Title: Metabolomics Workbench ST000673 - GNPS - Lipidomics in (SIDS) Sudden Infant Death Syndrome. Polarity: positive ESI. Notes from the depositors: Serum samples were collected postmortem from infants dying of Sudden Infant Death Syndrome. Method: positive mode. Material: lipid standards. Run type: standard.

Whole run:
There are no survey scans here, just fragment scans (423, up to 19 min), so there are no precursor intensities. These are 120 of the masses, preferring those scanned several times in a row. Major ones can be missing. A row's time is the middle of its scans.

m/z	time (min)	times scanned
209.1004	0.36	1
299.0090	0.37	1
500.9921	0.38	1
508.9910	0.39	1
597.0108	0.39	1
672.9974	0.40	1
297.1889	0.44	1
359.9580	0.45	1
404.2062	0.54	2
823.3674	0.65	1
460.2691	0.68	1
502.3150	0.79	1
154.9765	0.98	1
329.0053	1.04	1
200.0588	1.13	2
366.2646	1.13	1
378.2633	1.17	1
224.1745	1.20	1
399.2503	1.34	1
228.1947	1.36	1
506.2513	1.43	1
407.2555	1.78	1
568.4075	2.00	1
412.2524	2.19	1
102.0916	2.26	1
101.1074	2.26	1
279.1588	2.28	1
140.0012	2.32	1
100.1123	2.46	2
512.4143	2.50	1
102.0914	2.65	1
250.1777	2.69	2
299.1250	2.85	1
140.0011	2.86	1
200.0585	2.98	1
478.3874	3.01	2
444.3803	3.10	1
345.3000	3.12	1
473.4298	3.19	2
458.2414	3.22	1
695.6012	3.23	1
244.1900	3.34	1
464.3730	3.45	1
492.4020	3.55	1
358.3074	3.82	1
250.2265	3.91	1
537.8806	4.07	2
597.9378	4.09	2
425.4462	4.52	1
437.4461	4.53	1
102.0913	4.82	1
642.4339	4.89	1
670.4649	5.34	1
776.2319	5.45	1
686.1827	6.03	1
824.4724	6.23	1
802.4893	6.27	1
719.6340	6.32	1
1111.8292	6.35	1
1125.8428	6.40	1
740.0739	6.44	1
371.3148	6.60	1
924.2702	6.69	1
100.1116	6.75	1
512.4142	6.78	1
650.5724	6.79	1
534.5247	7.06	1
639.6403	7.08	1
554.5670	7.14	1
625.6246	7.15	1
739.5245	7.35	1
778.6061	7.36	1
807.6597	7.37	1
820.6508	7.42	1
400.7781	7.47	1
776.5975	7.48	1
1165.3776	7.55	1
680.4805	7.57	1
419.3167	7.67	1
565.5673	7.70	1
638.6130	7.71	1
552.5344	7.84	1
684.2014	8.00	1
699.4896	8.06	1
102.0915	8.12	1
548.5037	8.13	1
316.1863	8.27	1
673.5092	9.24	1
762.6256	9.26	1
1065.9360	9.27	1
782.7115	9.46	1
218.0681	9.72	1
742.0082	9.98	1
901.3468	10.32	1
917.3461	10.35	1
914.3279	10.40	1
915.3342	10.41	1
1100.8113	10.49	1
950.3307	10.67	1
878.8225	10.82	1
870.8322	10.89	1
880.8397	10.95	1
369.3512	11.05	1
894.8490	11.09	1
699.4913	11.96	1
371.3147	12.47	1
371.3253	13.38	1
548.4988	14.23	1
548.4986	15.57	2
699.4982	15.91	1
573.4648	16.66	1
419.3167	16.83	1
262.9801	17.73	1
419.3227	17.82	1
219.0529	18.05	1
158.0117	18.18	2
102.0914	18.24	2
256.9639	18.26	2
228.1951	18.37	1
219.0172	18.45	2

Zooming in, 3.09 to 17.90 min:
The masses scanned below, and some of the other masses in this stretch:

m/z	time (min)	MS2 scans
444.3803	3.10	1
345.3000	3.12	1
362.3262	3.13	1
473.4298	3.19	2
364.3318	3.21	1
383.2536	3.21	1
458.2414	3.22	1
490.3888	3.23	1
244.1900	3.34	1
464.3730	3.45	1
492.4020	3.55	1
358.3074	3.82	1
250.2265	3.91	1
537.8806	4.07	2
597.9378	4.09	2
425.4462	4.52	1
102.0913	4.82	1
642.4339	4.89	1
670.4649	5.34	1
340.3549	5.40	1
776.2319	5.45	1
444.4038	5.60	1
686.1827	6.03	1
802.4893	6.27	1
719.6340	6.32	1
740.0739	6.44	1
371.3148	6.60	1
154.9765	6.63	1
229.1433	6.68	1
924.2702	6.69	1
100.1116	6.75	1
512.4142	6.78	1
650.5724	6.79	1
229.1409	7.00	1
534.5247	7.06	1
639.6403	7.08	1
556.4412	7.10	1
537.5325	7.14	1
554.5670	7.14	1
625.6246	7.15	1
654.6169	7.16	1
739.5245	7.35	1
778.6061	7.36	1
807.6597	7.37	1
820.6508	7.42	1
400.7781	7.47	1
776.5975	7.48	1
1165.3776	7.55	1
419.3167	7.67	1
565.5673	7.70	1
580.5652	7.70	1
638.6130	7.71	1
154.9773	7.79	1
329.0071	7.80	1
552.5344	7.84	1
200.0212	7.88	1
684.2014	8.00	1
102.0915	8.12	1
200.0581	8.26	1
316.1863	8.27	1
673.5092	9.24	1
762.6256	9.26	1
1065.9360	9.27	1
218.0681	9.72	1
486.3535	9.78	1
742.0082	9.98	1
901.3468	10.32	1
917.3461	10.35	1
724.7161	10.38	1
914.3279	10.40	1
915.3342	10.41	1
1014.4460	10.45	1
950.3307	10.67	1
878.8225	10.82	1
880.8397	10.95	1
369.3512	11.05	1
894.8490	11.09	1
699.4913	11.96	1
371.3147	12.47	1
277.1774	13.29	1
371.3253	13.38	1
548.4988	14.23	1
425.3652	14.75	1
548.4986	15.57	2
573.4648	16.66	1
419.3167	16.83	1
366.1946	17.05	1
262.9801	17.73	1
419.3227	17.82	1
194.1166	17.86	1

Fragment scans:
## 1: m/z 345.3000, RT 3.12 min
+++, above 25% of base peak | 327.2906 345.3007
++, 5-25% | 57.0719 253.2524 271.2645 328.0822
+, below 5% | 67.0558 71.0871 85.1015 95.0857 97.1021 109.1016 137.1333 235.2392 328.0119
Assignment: A weak lead: MG 17:0, C20H40O4, [M+H]+. (p = 0.62).
Assigned peaks: 345.3007 = precursor; 327.2906 = C20H39O3+; 271.2645 = C17H35O2+; 253.2524 = C17H33O+; 95.0857 = C7H11+

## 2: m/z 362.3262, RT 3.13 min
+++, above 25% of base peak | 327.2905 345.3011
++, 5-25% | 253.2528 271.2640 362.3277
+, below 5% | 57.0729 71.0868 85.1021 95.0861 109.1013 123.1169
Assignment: Comes out with scan 1, and together they fit one molecule, C20H40O4, as [M+H]+ there and [M+NH4]+ here. Likely the lipid MG 17:0 (C20H40O4, [M+NH4]+). (p = 0.83).
Assigned peaks: 362.3277 = precursor; 345.3011 = C20H41O4+; 327.2905 = C20H39O3+; 271.2640 = C17H35O2+; 253.2528 = C17H33O+

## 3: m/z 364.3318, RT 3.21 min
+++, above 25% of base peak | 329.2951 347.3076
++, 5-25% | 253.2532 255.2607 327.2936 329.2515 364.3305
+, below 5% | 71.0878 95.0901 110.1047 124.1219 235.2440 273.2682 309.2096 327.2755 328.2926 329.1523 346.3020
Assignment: Neutral losses: NH3 to 347.3076, H2O + NH3 to 329.2951. Ranked ion formulas (unconfirmed): C22H42N3O+, score 0.96. If right, neutral C22H41N3O, [M+H]+. Under C22H42N3O+: assigned ions: 347.3076 C22H39N2O+, 329.2951 C22H37N2+, 253.2532 C17H33O+. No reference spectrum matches.

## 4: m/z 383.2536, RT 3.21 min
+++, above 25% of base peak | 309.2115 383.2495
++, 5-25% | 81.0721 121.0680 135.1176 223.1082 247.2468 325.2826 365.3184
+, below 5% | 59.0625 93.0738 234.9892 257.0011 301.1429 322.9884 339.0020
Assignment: Comes out with scan 2, and the two masses fit one molecule, C20H40O4, as [M+NH4]+ there and [M+K]+ here. So this ion is probably C20H40KO4+.

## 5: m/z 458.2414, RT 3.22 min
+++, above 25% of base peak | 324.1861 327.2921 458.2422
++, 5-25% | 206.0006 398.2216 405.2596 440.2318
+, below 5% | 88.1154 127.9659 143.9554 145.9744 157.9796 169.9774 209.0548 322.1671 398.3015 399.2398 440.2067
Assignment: Neutral losses: H2O to 440.2318, C2H4O2 to 398.2216. No formula scored well. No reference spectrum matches.

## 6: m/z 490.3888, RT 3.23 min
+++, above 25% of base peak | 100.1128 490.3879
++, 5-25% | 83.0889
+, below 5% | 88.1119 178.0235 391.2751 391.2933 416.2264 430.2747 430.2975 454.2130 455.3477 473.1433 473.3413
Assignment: Tentative composition C30H52NO4+. This scan alone may not settle the call. (p = 0.71).
Assigned peaks: 490.3879 = precursor; 100.1128 = C6H14N+

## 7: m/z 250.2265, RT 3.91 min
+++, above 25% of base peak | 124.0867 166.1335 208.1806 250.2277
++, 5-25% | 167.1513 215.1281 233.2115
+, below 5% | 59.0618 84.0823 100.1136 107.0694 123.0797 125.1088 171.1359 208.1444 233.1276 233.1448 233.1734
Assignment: Neutral losses: C3H6 to 208.1806. Ranked ion formulas (unconfirmed): C15H28N3+, score 0.15. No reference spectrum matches.

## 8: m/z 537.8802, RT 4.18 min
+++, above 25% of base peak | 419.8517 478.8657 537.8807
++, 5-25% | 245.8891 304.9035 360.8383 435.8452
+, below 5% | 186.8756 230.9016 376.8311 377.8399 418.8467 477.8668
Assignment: Likely inorganic or metal-containing ion. (p = 0.80)

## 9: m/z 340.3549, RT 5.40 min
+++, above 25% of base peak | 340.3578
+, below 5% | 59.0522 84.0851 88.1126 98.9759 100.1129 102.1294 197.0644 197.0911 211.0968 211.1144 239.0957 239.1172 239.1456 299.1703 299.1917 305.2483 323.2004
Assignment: Small ions: 100.1129 C6H14N+, 88.1126 C5H14N+. No formula scored well. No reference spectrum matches.

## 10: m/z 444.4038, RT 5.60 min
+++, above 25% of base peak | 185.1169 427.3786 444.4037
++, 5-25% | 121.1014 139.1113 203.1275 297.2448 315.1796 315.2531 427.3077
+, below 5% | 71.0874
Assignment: The ion is C26H54NO4+. (p = 1.00). Class: Fatty Acyls.
Assigned peaks: 444.4037 = precursor; 427.3786 = C26H51O4+; 315.2531 = C18H35O4+; 203.1275 = C10H19O4+; 185.1169 = C10H17O3+; 139.1113 = C9H15O+; 121.1014 = C9H13+

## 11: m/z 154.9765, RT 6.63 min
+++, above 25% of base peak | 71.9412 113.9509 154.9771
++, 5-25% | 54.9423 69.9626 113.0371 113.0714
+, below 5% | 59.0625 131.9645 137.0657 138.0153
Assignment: Likely inorganic or metal-containing ion. (p = 0.80)

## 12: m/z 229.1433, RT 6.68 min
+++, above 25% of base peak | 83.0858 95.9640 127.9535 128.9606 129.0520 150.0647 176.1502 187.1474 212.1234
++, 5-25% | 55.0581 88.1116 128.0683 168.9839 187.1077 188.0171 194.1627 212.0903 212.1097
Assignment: Neutral losses: C6H10O4 to 83.0858. Small ions: 88.1116 C5H14N+, 83.0858 C6H11+. No formula scored well. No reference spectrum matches.

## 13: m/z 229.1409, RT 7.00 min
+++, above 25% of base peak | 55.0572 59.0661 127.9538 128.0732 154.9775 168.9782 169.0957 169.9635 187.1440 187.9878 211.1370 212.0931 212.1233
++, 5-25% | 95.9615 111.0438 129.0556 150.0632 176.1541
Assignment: No formula scored well. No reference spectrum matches.

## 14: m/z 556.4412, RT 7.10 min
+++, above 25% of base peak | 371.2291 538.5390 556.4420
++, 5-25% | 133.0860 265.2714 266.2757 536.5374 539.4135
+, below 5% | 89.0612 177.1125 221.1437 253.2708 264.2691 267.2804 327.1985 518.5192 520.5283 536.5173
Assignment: The ion is C28H62NO9+.

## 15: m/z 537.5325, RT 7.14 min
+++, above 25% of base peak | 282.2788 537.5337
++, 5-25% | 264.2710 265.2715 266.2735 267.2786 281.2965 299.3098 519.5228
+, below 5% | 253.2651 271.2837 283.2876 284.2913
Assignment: Tentative composition C34H69N2O2+. (p = 0.52).
Assigned peaks: 537.5337 = precursor; 519.5228 = C34H67N2O+; 282.2788 = C18H36NO+; 281.2965 = C18H37N2+; 253.2651 = C16H33N2+
Ranked candidates for C34H68N2O2 [M+H]+: N-(1-amino-3-hydroxyoctadec-4-en-2-yl)hexadecanamide, CCCCCCCCCCCCCC=CC(O)C(CN)NC(=O)CCCCCCCCCCCCCCC: 0.20; something else: 0.80

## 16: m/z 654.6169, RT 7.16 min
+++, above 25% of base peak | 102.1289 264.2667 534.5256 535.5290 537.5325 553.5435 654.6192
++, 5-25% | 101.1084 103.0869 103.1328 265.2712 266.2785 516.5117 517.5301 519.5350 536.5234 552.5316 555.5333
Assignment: Small ions: 103.0869 C4H11N2O+, 102.1289 C6H16N+, 101.1084 C5H13N2+. No formula scored well. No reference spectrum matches.

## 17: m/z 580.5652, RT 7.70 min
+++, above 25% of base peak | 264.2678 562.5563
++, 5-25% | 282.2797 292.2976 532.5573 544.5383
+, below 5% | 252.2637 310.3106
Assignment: Fragments are those of a ceramide. Mass fits Cer 18:1;O2/19:0, C37H73NO3, as [M+H]+.
Assigned peaks: 562.5563 = C37H72NO2+; 282.2797 = C18H36NO+; 264.2678 = C18H34N+

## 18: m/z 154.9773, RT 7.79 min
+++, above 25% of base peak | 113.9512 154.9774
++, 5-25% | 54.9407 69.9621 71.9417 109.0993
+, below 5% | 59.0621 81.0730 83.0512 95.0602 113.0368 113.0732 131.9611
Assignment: Likely inorganic or metal-containing ion. (p = 0.80)

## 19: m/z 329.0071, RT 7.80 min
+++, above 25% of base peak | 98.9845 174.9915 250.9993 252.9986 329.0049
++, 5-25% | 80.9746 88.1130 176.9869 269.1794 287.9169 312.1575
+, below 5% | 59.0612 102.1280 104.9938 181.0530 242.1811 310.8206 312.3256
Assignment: Small ions: 102.1280 C6H16N+, 88.1130 C5H14N+. No formula scored well. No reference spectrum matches.

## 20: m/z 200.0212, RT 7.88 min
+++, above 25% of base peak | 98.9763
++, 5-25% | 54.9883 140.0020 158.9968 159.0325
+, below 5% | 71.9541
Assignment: Likely calcium adduct ion: CaC6H10NO4+. (p = 0.80)

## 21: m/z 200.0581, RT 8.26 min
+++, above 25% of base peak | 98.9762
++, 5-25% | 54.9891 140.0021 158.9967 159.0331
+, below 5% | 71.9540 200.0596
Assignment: Likely calcium adduct ion: CaC7H14NO3+. (p = 0.58)

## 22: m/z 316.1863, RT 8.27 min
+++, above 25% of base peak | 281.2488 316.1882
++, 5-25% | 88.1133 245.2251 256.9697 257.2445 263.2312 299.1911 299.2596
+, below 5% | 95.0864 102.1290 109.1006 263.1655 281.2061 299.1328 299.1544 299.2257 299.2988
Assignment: Small ions: 109.1006 C8H13+, 95.0864 C7H11+. No formula scored well. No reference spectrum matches.

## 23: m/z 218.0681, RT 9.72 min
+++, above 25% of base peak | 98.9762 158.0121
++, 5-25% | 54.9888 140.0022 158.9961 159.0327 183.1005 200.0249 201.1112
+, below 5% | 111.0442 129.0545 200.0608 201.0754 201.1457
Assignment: Likely calcium adduct ion: CaC7H16NO4+. (p = 0.62)

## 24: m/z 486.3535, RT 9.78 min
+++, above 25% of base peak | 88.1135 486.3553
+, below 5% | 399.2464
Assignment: Tentative composition C28H49NNaO4+. Another ion of the same compound would help confirm this.

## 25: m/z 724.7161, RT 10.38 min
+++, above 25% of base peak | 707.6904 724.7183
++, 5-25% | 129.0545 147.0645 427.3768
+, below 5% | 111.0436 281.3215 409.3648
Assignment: Formula C46H90O4 ([M+NH4]+), rings plus double bonds: 2. No structure assigned.
Assigned peaks: 724.7183 = precursor; 707.6904 = C46H91O4+; 427.3768 = C26H51O4+; 147.0645 = C6H11O4+; 129.0545 = C6H9O3+; 111.0436 = C6H7O2+

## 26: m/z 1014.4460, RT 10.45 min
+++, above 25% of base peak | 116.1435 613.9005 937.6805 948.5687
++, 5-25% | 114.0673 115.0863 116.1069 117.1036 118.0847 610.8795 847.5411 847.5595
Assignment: Small ions: 116.1435 C7H18N+, 115.0863 C5H11N2O+. No formula scored well. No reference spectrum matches.

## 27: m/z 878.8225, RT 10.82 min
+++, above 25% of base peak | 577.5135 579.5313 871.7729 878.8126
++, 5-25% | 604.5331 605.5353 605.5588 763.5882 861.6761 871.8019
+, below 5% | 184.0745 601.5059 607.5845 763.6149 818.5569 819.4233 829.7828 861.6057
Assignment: Tentative composition C55H108NO6+. This scan alone may not settle the call.

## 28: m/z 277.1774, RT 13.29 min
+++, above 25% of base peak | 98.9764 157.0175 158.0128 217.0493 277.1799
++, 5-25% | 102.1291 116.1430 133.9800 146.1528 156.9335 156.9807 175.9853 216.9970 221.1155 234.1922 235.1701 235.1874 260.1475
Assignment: Tentative composition C17H25O3+. The call may need more than this one scan. Much of the strong signal is not assigned to this ion.

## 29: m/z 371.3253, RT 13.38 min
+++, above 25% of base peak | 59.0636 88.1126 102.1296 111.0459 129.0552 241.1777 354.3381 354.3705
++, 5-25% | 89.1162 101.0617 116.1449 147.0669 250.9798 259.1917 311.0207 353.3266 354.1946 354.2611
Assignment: Small ions: 129.0552 C6H9O3+, 88.1126 C5H14N+. No formula scored well. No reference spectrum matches.

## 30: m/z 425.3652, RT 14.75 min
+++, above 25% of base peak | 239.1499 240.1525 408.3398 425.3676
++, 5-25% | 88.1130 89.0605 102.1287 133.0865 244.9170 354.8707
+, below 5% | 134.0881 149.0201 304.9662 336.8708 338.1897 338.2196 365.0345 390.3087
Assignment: Neutral losses: NH3 to 408.3398. Small ions: 133.0865 C6H13O3+, 102.1287 C6H16N+, 89.0605 C4H9O2+, 88.1130 C5H14N+. Commonly read as 133.0865 (polyethylene glycol unit), 89.0605 (polyethylene glycol unit), though other structures fit. No formula scored well. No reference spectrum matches.

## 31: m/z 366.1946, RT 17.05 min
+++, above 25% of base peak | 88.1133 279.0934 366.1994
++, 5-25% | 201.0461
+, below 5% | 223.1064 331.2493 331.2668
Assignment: Ranked ion formulas (unconfirmed): C25H24N3+, score 0.08. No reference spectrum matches.

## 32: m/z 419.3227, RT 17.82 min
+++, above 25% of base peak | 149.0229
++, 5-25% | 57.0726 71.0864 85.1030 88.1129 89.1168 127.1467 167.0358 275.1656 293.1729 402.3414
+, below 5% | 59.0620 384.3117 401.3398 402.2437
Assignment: Small ions: 88.1129 C5H14N+, 71.0864 C5H11+. No formula scored well. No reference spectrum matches.

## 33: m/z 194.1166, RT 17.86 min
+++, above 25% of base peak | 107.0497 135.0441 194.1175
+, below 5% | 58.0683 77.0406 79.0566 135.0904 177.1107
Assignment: The ion is C11H16NO2+. (p = 1.00).
Assigned peaks: 194.1175 = precursor; 135.0441 = C8H7O2+; 107.0497 = C7H7O+

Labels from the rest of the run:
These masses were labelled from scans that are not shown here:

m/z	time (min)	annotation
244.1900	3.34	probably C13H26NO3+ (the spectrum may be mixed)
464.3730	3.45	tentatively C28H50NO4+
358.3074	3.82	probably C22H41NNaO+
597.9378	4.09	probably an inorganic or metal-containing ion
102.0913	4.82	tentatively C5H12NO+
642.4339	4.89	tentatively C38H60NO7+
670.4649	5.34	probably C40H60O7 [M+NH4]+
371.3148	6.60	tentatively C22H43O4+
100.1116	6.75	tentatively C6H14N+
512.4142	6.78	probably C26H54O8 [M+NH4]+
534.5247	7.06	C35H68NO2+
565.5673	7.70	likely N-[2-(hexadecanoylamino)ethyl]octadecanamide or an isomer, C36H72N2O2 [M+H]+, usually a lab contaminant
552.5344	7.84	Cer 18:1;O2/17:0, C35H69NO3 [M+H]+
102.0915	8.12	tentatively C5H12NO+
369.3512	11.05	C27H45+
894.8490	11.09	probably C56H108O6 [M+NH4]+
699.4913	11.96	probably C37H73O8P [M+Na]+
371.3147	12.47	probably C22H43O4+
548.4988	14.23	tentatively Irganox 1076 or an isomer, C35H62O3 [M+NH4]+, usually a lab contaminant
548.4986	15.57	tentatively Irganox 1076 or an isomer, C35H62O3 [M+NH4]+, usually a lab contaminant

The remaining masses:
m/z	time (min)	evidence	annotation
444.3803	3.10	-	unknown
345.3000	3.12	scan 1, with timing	probably [M+H]+ of the molecule that gives 362.3262 (likely MG 17:0)
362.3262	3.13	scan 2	likely MG 17:0, C20H40O4 [M+NH4]+
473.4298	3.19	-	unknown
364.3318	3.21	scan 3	unknown
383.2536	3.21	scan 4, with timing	probably [M+K]+ of the molecule that gives 362.3262 (likely MG 17:0)
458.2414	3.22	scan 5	unknown
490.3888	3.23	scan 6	tentatively C30H52NO4+
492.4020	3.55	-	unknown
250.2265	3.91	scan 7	unknown
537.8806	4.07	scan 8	probably an inorganic or metal-containing ion
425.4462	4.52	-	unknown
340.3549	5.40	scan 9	unknown
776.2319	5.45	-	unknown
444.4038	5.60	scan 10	C26H54NO4+
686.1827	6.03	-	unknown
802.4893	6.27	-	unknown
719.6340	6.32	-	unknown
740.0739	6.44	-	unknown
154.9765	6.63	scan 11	probably an inorganic or metal-containing ion
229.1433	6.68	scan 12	unknown
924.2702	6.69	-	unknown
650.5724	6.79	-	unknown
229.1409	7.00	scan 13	unknown
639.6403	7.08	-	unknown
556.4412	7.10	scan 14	probably C28H62NO9+
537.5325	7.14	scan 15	tentatively C34H69N2O2+
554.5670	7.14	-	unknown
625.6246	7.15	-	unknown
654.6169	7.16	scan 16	unknown
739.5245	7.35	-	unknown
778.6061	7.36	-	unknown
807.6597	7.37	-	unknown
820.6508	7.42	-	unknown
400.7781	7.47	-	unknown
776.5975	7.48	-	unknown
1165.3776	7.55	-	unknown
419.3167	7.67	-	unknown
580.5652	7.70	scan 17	Cer 18:1;O2/19:0, C37H73NO3 [M+H]+
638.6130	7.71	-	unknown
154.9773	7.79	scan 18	probably an inorganic or metal-containing ion
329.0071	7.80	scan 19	unknown
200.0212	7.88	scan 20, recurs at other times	probably a calcium adduct ion (perhaps background, or a peak's tail)
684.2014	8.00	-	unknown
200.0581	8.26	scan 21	probably a calcium adduct ion
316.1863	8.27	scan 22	unknown
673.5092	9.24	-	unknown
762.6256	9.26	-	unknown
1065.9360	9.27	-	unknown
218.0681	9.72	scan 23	probably a calcium adduct ion
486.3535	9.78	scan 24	tentatively C28H49NNaO4+
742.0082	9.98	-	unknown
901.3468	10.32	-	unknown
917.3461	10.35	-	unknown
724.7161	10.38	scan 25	probably C46H90O4 [M+NH4]+
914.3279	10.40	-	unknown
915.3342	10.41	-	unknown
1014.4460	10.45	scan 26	unknown
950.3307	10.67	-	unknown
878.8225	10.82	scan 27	tentatively C55H108NO6+
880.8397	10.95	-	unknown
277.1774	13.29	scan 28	tentatively C17H25O3+ (the spectrum may be mixed)
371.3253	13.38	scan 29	unknown
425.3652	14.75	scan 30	unknown
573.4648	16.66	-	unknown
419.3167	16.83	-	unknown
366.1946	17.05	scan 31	unknown
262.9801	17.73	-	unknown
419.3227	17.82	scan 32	unknown
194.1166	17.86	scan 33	C11H16NO2+

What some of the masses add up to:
- At 3.13 min, 3 masses probably come from one molecule, likely MG 17:0 (C20H40O4): 362.3262 [M+NH4]+, 345.3000 [M+H]+ and 383.2536 [M+K]+.